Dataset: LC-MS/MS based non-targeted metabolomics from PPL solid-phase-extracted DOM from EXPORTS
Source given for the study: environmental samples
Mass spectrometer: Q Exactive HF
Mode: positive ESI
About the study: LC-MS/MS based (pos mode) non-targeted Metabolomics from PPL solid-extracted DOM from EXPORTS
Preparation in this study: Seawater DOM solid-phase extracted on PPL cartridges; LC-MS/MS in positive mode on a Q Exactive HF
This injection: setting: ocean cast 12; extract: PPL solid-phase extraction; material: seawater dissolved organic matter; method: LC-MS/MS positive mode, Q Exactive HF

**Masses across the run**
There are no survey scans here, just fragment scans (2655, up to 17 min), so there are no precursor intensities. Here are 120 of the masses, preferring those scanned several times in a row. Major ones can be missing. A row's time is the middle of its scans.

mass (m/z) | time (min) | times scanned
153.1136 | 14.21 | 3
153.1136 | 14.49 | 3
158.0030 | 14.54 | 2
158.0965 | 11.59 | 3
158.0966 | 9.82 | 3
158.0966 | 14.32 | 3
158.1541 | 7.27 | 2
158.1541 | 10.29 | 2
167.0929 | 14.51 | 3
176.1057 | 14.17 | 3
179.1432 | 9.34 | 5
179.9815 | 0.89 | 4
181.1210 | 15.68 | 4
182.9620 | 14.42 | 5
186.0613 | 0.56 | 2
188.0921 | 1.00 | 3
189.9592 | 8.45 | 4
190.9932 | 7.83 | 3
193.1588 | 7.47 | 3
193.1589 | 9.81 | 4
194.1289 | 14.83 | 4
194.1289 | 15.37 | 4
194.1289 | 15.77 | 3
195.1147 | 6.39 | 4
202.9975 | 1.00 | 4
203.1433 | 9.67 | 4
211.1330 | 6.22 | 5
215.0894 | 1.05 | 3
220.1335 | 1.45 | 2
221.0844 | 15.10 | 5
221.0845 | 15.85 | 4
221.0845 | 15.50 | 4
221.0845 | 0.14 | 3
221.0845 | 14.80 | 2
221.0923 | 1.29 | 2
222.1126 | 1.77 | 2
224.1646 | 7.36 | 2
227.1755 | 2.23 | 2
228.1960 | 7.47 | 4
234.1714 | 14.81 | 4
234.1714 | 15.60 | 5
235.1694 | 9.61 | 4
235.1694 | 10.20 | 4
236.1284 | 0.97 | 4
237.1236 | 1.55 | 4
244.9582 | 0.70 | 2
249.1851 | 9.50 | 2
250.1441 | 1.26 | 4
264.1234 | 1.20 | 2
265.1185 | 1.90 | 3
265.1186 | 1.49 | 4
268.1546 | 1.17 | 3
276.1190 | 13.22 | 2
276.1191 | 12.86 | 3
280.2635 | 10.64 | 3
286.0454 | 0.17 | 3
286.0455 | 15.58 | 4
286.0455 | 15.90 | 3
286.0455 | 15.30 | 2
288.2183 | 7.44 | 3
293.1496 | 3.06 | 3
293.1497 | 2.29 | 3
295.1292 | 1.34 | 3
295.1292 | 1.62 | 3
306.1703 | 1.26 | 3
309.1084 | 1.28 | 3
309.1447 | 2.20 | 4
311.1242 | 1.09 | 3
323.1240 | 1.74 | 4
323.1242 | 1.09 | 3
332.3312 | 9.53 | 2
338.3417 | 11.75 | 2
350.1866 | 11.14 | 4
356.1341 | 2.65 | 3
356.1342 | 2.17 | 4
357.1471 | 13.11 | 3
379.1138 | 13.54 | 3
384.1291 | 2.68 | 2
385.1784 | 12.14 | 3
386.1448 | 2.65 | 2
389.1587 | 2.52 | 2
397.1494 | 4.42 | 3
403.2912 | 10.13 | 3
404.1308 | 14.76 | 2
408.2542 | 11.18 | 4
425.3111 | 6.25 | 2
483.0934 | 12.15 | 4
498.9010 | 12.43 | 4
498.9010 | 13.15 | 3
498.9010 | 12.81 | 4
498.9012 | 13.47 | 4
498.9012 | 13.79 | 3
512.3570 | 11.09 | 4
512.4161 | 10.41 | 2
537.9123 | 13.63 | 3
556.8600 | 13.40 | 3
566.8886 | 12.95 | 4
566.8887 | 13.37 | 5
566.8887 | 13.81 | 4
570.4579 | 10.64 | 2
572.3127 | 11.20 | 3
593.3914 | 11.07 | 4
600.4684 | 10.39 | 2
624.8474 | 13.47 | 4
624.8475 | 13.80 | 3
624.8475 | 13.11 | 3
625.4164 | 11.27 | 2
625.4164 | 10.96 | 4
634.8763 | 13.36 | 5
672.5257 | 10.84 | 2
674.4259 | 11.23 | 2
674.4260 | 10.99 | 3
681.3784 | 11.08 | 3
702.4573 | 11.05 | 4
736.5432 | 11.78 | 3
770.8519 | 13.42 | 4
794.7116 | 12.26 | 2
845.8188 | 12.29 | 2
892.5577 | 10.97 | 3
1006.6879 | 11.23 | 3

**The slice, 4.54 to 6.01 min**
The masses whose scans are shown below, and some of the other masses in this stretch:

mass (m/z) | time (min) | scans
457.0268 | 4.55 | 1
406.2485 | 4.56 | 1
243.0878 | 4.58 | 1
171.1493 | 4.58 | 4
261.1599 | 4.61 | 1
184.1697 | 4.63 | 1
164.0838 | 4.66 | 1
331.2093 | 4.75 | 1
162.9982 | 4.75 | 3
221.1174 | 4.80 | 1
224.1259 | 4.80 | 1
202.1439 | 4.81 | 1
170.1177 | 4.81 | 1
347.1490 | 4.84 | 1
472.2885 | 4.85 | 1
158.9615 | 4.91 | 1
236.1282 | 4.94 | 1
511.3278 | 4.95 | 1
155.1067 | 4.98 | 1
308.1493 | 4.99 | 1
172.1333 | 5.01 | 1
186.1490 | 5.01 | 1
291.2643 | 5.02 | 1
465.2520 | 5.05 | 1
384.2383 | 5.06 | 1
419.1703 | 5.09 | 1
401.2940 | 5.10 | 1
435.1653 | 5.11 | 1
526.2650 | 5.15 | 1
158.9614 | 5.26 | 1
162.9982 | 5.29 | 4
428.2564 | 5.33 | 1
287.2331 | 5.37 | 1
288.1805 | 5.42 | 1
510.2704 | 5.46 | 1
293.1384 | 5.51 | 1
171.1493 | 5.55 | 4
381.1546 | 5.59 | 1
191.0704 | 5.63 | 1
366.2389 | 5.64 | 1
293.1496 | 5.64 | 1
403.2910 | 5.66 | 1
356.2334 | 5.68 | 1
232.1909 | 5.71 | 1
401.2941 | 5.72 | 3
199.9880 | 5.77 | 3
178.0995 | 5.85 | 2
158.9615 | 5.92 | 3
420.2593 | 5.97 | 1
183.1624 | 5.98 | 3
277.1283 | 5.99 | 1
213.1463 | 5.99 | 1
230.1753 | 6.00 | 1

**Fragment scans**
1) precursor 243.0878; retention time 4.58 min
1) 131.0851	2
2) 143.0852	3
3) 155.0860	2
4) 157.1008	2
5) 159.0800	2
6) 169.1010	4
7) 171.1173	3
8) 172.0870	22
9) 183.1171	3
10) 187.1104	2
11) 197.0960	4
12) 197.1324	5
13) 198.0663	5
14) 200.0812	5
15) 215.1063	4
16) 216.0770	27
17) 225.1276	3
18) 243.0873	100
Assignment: Tentatively lumichrome, Cc1cc2nc3[nH]c(=O)[nH]c(=O)c3nc2cc1C (C12H10N4O2, [M+H]+). Estimated probability 0.66. Likely class: Pteridines and derivatives.
Annotated peaks:
- 131.0851 C10H11+
- 172.0870 C10H10N3+ (C2HNO2 lost)
- 198.0663 C11H8N3O+ (CH3NO lost)
- 216.0770 C11H10N3O2+ (HCN lost)
- 243.0873 C12H11N4O2+ precursor
Candidates for C12H10N4O2 [M+H]+, with the chance of each:
- lumichrome, Cc1cc2nc3[nH]c(=O)[nH]c(=O)c3nc2cc1C (0.66)
- 8,9-dimethyl-1H-pyrimido[5,4-c]cinnoline-2,4-dione, Cc1cc2nnc3c(=O)[nH]c(=O)[nH]c3c2cc1C (0.07)
- not listed (0.27)

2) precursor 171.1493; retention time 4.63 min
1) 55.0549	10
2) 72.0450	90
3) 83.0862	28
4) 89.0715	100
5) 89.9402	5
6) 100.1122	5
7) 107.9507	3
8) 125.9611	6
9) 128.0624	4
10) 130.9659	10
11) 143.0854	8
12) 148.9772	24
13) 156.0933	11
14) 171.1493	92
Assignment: Tentatively 3-Cyclohexyl-1,1-dimethylurea, CN(C)C(=O)NC1CCCCC1 (C9H18N2O, [M+H]+). Estimated probability 0.55.
Annotated peaks:
- 55.0549 C4H7+
- 72.0450 C3H6NO+ (C6H13N lost)
- 83.0862 C6H11+ (C3H8N2O lost)
- 89.0715 C3H9N2O+ (C6H10 lost)
- 100.1122 C6H14N+ (C3H5NO lost)
- 171.1493 C9H19N2O+ precursor
Candidates for C9H18N2O [M+H]+, with the chance of each:
- 3-Cyclohexyl-1,1-dimethylurea, CN(C)C(=O)NC1CCCCC1 (0.55)
- not listed (0.45)

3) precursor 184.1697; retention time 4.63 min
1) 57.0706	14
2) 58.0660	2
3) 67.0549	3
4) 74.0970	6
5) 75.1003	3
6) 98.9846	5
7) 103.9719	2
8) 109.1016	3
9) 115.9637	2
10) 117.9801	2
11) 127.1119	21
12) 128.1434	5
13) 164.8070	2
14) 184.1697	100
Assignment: Tentatively N-cyclopropyloctanamide, CCCCCCCC(=O)NC1CC1 (C11H21NO, [M+H]+). Estimated probability 0.64.
Annotated peaks:
- 57.0706 C4H9+
- 58.0660 C3H8N+
- 67.0549 C5H7+
- 74.0970 C4H12N+
- 109.1016 C8H13+ (C3H9NO lost)
- 127.1119 C8H15O+ (C3H7N lost)
- 128.1434 C8H18N+ (C3H4O lost)
- 184.1697 C11H22NO+ precursor
Candidates for C11H21NO [M+H]+, with the chance of each:
- N-cyclopropyloctanamide, CCCCCCCC(=O)NC1CC1 (0.64)
- not listed (0.36)

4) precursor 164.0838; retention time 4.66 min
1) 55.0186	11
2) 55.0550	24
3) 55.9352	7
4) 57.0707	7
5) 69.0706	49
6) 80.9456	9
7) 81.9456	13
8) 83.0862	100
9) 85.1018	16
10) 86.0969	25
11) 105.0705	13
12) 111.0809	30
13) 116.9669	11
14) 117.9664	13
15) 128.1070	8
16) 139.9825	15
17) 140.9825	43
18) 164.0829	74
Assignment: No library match. Formula: undetermined. By mass alone: 128.1070 C7H14NO+, 111.0809 C7H11O+, 105.0705 C8H9+, 86.0969 C5H12N+, 85.1018 C6H13+, 83.0862 C6H11+, 69.0706 C5H9+, 55.0550 C4H7+. Commonly read as 86.0969 (leucine or isoleucine immonium), though other structures fit.

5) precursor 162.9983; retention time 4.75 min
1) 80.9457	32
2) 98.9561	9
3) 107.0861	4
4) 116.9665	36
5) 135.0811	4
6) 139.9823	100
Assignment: Reads as inorganic or metal-containing ion. Estimated probability 0.80.

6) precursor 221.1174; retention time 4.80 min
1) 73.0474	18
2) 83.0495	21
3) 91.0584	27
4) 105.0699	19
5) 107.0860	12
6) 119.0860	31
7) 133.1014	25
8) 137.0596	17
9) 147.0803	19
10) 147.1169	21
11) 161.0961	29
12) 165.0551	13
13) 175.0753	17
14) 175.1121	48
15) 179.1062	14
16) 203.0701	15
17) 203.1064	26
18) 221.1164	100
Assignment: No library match. Candidate ion formulas, none certain: C13H17O3+ 0.90. Top candidate: [M+H]+ of C13H16O3. If C13H17O3+: assigned product ions: 203.1064 C13H15O2+, 175.1121 C12H15O+, 175.0753 C11H11O2+, 165.0551 C9H9O3+, 161.0961 C11H13O+, 147.1169 C11H15+, 147.0803 C10H11O+, 137.0596 C8H9O2+, 133.1014 C10H13+, 119.0860 C9H11+, 107.0860 C8H11+, 105.0699 C8H9+, 83.0495 C5H7O+. Mass differences fit H2O to 203.1064, CH2O2 to 175.1121, C2H4O2 to 161.0961, C2H2O3 to 147.1169.

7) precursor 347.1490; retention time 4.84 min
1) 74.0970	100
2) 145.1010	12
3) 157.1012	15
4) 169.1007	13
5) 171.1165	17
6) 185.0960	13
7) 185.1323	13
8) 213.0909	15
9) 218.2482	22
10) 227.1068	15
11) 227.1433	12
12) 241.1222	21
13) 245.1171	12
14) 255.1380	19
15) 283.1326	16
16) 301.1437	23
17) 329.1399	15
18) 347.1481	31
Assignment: Ion C19H23O6+, likely [M+H]+ of C19H22O6; structure open. Estimated probability 0.91.
Annotated peaks:
- 145.1010 C11H13+
- 157.1012 C12H13+
- 171.1165 C13H15+
- 185.0960 C13H13O+
- 185.1323 C14H17+
- 213.0909 C14H13O2+
- 227.1068 C15H15O2+
- 227.1433 C16H19O+
- 241.1222 C16H17O2+
- 245.1171 C15H17O3+
- 255.1380 C17H19O2+ (C2H4O4 lost)
- 301.1437 C18H21O4+ (CH2O2 lost)
- 329.1399 C19H21O5+ (H2O lost)
- 347.1481 C19H23O6+ precursor

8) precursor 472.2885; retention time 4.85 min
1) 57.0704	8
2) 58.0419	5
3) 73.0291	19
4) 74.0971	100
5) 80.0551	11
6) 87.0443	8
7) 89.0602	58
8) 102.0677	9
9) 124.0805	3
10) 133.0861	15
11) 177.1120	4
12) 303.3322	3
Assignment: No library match. Formula: undetermined. By mass alone: 133.0861 C6H13O3+, 89.0602 C4H9O2+, 87.0443 C4H7O2+, 74.0971 C4H12N+, 73.0291 C3H5O2+, 57.0704 C4H9+. Commonly read as 89.0602 (polyethylene glycol unit), though other structures fit.

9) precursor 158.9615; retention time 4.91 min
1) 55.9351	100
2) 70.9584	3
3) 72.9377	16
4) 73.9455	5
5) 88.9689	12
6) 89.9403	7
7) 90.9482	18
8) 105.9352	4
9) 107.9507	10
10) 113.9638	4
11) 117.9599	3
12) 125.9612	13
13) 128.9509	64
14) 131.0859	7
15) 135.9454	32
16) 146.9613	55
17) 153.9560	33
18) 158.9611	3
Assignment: Reads as salt cluster ion. Estimated probability 0.80.

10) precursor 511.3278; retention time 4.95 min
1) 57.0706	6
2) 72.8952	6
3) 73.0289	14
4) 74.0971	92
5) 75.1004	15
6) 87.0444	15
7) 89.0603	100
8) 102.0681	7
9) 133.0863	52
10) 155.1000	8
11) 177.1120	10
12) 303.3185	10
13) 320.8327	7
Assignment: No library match. Formula: undetermined. By mass alone: 133.0863 C6H13O3+, 89.0603 C4H9O2+, 87.0444 C4H7O2+, 74.0971 C4H12N+, 73.0289 C3H5O2+, 57.0706 C4H9+. Commonly read as 133.0863 (polyethylene glycol unit), 89.0603 (polyethylene glycol unit), though other structures fit.

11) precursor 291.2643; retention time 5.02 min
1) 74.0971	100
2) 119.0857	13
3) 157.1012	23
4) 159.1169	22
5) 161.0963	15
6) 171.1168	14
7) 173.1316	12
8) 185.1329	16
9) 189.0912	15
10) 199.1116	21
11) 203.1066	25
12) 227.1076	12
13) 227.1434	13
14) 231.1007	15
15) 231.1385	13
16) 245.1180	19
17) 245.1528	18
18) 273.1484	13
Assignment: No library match. Formula: undetermined. By mass alone: 74.0971 C4H12N+.

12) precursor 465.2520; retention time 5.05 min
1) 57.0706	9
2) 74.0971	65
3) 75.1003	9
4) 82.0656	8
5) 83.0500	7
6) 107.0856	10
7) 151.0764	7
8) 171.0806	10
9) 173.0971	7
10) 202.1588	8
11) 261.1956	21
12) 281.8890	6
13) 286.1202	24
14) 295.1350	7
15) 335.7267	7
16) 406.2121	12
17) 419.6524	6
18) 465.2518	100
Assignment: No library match. Formula: undetermined. By mass alone: 151.0764 C9H11O2+, 107.0856 C8H11+, 82.0656 C5H8N+, 74.0971 C4H12N+.

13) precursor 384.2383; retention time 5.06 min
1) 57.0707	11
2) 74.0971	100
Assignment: Tentative composition C20H34NO6+. Estimated probability 0.71.
Annotated peaks:
- 57.0707 C4H9+
- 74.0971 C4H12N+

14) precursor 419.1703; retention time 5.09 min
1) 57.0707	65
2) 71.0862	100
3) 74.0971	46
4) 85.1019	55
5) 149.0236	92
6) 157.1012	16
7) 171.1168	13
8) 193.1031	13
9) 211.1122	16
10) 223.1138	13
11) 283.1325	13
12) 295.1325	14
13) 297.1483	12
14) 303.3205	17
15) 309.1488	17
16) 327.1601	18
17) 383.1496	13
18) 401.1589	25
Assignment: Ion C22H27O8+, likely [M+H]+ of C22H26O8; structure open. Estimated probability 0.72.
Annotated peaks:
- 57.0707 C4H9+
- 71.0862 C5H11+
- 85.1019 C6H13+
- 149.0236 C8H5O3+
- 157.1012 C12H13+
- 171.1168 C13H15+
- 211.1122 C15H15O+
- 309.1488 C20H21O3+
- 327.1601 C20H23O4+ (C2H4O4 lost)
- 383.1496 C22H23O6+ (2 H2O lost)

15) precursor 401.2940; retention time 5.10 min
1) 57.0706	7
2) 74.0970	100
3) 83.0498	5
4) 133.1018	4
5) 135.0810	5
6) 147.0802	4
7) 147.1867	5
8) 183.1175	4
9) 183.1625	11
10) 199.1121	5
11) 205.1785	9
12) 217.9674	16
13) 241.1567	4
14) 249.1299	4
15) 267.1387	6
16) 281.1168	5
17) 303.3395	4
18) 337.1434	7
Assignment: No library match. Formula: undetermined. By mass alone: 83.0498 C5H7O+, 74.0970 C4H12N+, 57.0706 C4H9+.

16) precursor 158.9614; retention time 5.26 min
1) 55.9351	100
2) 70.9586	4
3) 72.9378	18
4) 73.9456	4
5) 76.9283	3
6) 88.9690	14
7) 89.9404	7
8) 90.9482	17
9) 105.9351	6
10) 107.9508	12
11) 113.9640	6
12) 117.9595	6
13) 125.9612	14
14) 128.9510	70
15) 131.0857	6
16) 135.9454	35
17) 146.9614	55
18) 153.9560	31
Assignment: Reads as salt cluster ion. Estimated probability 0.80.

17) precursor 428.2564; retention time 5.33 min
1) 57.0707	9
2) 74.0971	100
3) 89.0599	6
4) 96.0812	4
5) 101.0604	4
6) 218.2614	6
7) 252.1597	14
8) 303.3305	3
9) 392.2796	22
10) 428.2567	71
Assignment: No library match. Candidate ion formulas, none certain: C22H39NO5P+ 0.55; C23H39ClNO4+ 0.14. Top candidate: [M+H]+ of C22H38NO5P. If C22H39NO5P+: assigned ions: 101.0604 C5H9O2+, 96.0812 C6H10N+, 74.0971 C4H12N+, 57.0707 C4H9+.

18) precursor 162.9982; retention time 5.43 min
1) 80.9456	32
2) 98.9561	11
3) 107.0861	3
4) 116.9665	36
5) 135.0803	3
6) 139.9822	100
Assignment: Reads as inorganic or metal-containing ion. Estimated probability 0.80.

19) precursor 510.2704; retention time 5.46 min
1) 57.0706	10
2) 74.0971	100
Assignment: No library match. Candidate ion formulas, none certain: C26H40NO9+ 0.63. By mass alone: 74.0971 C4H12N+, 57.0706 C4H9+.

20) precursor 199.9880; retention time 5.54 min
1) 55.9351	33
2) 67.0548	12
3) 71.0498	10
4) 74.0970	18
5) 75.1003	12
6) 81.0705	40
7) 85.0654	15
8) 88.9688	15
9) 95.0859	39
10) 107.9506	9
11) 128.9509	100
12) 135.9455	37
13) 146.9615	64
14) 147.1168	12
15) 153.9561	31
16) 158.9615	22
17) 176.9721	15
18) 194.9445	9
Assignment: Likely iron adduct ion: FeC5H8N2O3+. Estimated probability 0.97.

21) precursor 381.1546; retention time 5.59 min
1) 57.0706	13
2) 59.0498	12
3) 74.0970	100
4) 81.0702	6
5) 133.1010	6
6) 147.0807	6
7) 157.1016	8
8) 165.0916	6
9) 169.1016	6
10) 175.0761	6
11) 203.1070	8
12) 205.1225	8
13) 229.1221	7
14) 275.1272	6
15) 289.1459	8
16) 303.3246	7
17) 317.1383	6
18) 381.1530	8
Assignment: Tentative composition C19H25O8+. Some main peaks are unassigned, so the spectrum may be mixed.

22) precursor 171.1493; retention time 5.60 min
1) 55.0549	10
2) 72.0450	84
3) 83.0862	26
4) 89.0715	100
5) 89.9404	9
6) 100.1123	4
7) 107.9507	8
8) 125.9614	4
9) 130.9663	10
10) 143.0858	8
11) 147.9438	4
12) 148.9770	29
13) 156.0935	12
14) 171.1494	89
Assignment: Tentatively 3-Cyclohexyl-1,1-dimethylurea, CN(C)C(=O)NC1CCCCC1 (C9H18N2O, [M+H]+). Estimated probability 0.55.
Annotated peaks:
- 55.0549 C4H7+
- 72.0450 C3H6NO+ (C6H13N lost)
- 83.0862 C6H11+ (C3H8N2O lost)
- 89.0715 C3H9N2O+ (C6H10 lost)
- 171.1494 C9H19N2O+ precursor
Candidates for C9H18N2O [M+H]+, with the chance of each:
- 3-Cyclohexyl-1,1-dimethylurea, CN(C)C(=O)NC1CCCCC1 (0.55)
- not listed (0.45)

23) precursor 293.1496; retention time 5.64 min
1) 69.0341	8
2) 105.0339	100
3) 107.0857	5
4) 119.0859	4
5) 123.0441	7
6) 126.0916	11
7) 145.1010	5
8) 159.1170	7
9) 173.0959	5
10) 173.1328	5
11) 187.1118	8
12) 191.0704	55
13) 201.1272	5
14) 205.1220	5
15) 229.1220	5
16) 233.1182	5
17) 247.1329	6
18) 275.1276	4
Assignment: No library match. Candidate ion formulas, none certain: C15H21N2O4+ 0.58. Top candidate: [M+H]+ of C15H20N2O4. If C15H21N2O4+: peaks explained: 233.1182 C14H17O3+, 201.1272 C14H17O+, 191.0704 C11H11O3+, 187.1118 C13H15O+, 173.1328 C13H17+, 173.0959 C12H13O+, 159.1170 C12H15+, 145.1010 C11H13+, 126.0916 C7H12NO+, 123.0441 C7H7O2+, 119.0859 C9H11+, 107.0857 C8H11+, 105.0339 C7H5O+, 69.0341 C4H5O+.

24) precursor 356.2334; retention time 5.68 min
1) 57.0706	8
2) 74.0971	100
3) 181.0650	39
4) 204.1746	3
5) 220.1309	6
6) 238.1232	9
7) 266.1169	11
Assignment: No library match. Candidate ion formulas, none certain: C21H30N3O2+ 0.85. Top candidate: [M+H]+ of C21H29N3O2. If C21H30N3O2+: peaks explained: 238.1232 C16H16NO+, 181.0650 C13H9O+, 74.0971 C4H12N+, 57.0706 C4H9+.

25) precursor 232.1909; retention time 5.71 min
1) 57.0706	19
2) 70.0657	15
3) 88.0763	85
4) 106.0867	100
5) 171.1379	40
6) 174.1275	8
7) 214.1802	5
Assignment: [M+H]+ of C12H25NO3, probably N,N-bis(2-hydroxyethyl)octanamide, CCCCCCCC(=O)N(CCO)CCO. Estimated probability 0.77. Likely class: Fatty Acyls.
Annotated peaks:
- 57.0706 C4H9+ from *CCCC
- 70.0657 C4H8N+
- 88.0763 C4H10NO+
- 106.0867 C4H12NO2+ from *N(CCO)CCO
- 171.1379 C10H19O2+ (C2H7NO lost)
- 214.1802 C12H24NO2+ (H2O lost)
Candidates for C12H25NO3 [M+H]+, with the chance of each:
- N,N-bis(2-hydroxyethyl)octanamide, CCCCCCCC(=O)N(CCO)CCO (0.77)
- not listed (0.23)

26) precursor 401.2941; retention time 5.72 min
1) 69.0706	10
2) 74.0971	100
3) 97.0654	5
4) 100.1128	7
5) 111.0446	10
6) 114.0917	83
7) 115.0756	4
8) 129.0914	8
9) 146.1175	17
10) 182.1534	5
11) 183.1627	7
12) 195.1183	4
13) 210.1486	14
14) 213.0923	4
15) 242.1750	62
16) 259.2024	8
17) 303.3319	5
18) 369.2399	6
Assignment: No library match. Formula: undetermined. By mass alone: 129.0914 C7H13O2+, 114.0917 C6H12NO+, 111.0446 C6H7O2+, 100.1128 C6H14N+, 74.0971 C4H12N+, 69.0706 C5H9+.

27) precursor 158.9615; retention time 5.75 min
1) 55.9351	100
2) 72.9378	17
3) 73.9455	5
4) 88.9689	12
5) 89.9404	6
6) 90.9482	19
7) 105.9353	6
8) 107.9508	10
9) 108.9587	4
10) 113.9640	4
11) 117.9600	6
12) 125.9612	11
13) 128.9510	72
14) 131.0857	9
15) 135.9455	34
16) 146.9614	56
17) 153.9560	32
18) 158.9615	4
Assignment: Reads as salt cluster ion. Estimated probability 0.80.

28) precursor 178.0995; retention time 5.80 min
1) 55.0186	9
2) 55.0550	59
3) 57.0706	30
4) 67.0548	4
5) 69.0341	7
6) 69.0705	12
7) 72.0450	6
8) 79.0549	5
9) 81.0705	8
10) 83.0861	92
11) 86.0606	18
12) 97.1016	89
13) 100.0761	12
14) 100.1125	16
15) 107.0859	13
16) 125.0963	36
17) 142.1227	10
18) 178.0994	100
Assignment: Ion C8H17ClNO+, likely [M+H]+ of C8H16ClNO; structure open. Estimated probability 0.89.
Annotated peaks:
- 55.0186 C3H3O+
- 55.0550 C4H7+
- 57.0706 C4H9+
- 67.0548 C5H7+
- 69.0341 C4H5O+
- 69.0705 C5H9+
- 72.0450 C3H6NO+
- 79.0549 C6H7+
- 81.0705 C6H9+
- 83.0861 C6H11+ (C2H6ClNO lost)
- 86.0606 C4H8NO+ (C4H9Cl lost)
- 97.1016 C7H13+ (CH4ClNO lost)
- 100.0761 C5H10NO+ (C3H7Cl lost)
- 100.1125 C6H14N+ (C2H3ClO lost)
- 142.1227 C8H16NO+ (HCl lost)
- 178.0994 C8H17ClNO+ precursor
Candidates for C8H16ClNO [M+H]+, with the chance of each:
- 8-chlorooctanamide, NC(=O)CCCCCCCCl (0.34)
- 3-chlorooctanamide, CCCCCC(Cl)CC(N)=O (0.06)
- not listed (0.60)

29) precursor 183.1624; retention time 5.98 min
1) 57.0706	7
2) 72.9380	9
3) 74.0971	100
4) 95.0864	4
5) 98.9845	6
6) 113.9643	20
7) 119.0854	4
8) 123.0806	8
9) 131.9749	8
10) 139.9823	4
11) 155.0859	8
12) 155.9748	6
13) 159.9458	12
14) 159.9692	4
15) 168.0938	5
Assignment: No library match. Formula: undetermined. By mass alone: 74.0971 C4H12N+.

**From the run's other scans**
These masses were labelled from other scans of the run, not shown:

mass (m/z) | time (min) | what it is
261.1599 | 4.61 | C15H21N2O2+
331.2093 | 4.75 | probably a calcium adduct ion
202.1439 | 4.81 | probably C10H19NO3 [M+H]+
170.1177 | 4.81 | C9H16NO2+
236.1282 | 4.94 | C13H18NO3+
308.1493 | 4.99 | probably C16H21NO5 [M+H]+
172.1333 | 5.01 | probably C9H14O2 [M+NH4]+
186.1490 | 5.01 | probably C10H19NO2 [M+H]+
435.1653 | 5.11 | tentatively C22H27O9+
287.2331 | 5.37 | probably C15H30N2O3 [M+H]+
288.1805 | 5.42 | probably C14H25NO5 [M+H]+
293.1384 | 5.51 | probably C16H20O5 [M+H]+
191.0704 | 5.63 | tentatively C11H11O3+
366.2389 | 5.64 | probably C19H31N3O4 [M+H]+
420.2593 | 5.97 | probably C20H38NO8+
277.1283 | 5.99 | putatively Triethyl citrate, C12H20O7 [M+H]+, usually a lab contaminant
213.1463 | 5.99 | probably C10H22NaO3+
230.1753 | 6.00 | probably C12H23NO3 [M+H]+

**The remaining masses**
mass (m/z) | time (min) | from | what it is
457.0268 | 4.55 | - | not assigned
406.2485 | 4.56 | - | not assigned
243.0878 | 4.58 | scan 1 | tentatively lumichrome, C12H10N4O2 [M+H]+
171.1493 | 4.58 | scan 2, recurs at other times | tentatively 3-Cyclohexyl-1,1-dimethylurea, C9H18N2O [M+H]+ (perhaps background, or a peak's tail)
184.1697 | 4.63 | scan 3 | tentatively N-cyclopropyloctanamide, C11H21NO [M+H]+
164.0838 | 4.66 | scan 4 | not assigned
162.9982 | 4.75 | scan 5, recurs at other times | probably an inorganic or metal-containing ion (perhaps background, or a peak's tail)
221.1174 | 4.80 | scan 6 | not assigned
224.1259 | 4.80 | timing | probably [M+Na]+ of the molecule that gives 202.1439 (C10H19NO3)
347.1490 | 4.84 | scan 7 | probably C19H22O6 [M+H]+
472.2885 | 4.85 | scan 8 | not assigned
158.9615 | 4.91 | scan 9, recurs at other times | probably a salt cluster ion (perhaps background, or a peak's tail)
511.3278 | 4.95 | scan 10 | not assigned
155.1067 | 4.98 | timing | probably [M+H]+ of the molecule that gives 172.1333 (C9H14O2)
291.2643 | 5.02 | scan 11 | not assigned
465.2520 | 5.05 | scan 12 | not assigned
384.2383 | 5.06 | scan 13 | tentatively C20H34NO6+
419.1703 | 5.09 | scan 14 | probably C22H26O8 [M+H]+
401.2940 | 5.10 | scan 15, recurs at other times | not assigned (perhaps background, or a peak's tail)
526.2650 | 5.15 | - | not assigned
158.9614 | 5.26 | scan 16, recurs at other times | probably a salt cluster ion (perhaps background, or a peak's tail)
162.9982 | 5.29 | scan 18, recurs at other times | probably an inorganic or metal-containing ion (perhaps background, or a peak's tail)
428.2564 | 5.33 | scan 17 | not assigned
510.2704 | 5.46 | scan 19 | not assigned
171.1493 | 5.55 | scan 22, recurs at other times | tentatively 3-Cyclohexyl-1,1-dimethylurea, C9H18N2O [M+H]+ (perhaps background, or a peak's tail)
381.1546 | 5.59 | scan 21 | tentatively C19H25O8+ (the spectrum may be mixed)
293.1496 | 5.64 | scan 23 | not assigned
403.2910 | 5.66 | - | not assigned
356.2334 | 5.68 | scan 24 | not assigned
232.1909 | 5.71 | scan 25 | likely N,N-bis(2-hydroxyethyl)octanamide, C12H25NO3 [M+H]+, usually a lab contaminant
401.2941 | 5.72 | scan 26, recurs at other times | not assigned (perhaps background, or a peak's tail)
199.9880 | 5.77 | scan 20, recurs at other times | probably an iron adduct ion (perhaps background, or a peak's tail)
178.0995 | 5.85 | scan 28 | probably C8H16ClNO [M+H]+
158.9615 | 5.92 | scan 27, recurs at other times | probably a salt cluster ion (perhaps background, or a peak's tail)
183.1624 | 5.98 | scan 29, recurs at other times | not assigned (perhaps background, or a peak's tail)

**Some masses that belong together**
- At 4.81 min, 2 masses probably come from one molecule, C10H19NO3: 202.1439 [M+H]+ and 224.1259 [M+Na]+.
- At 5.01 min, 2 masses probably come from one molecule, C9H14O2: 172.1333 [M+NH4]+ and 155.1067 [M+H]+.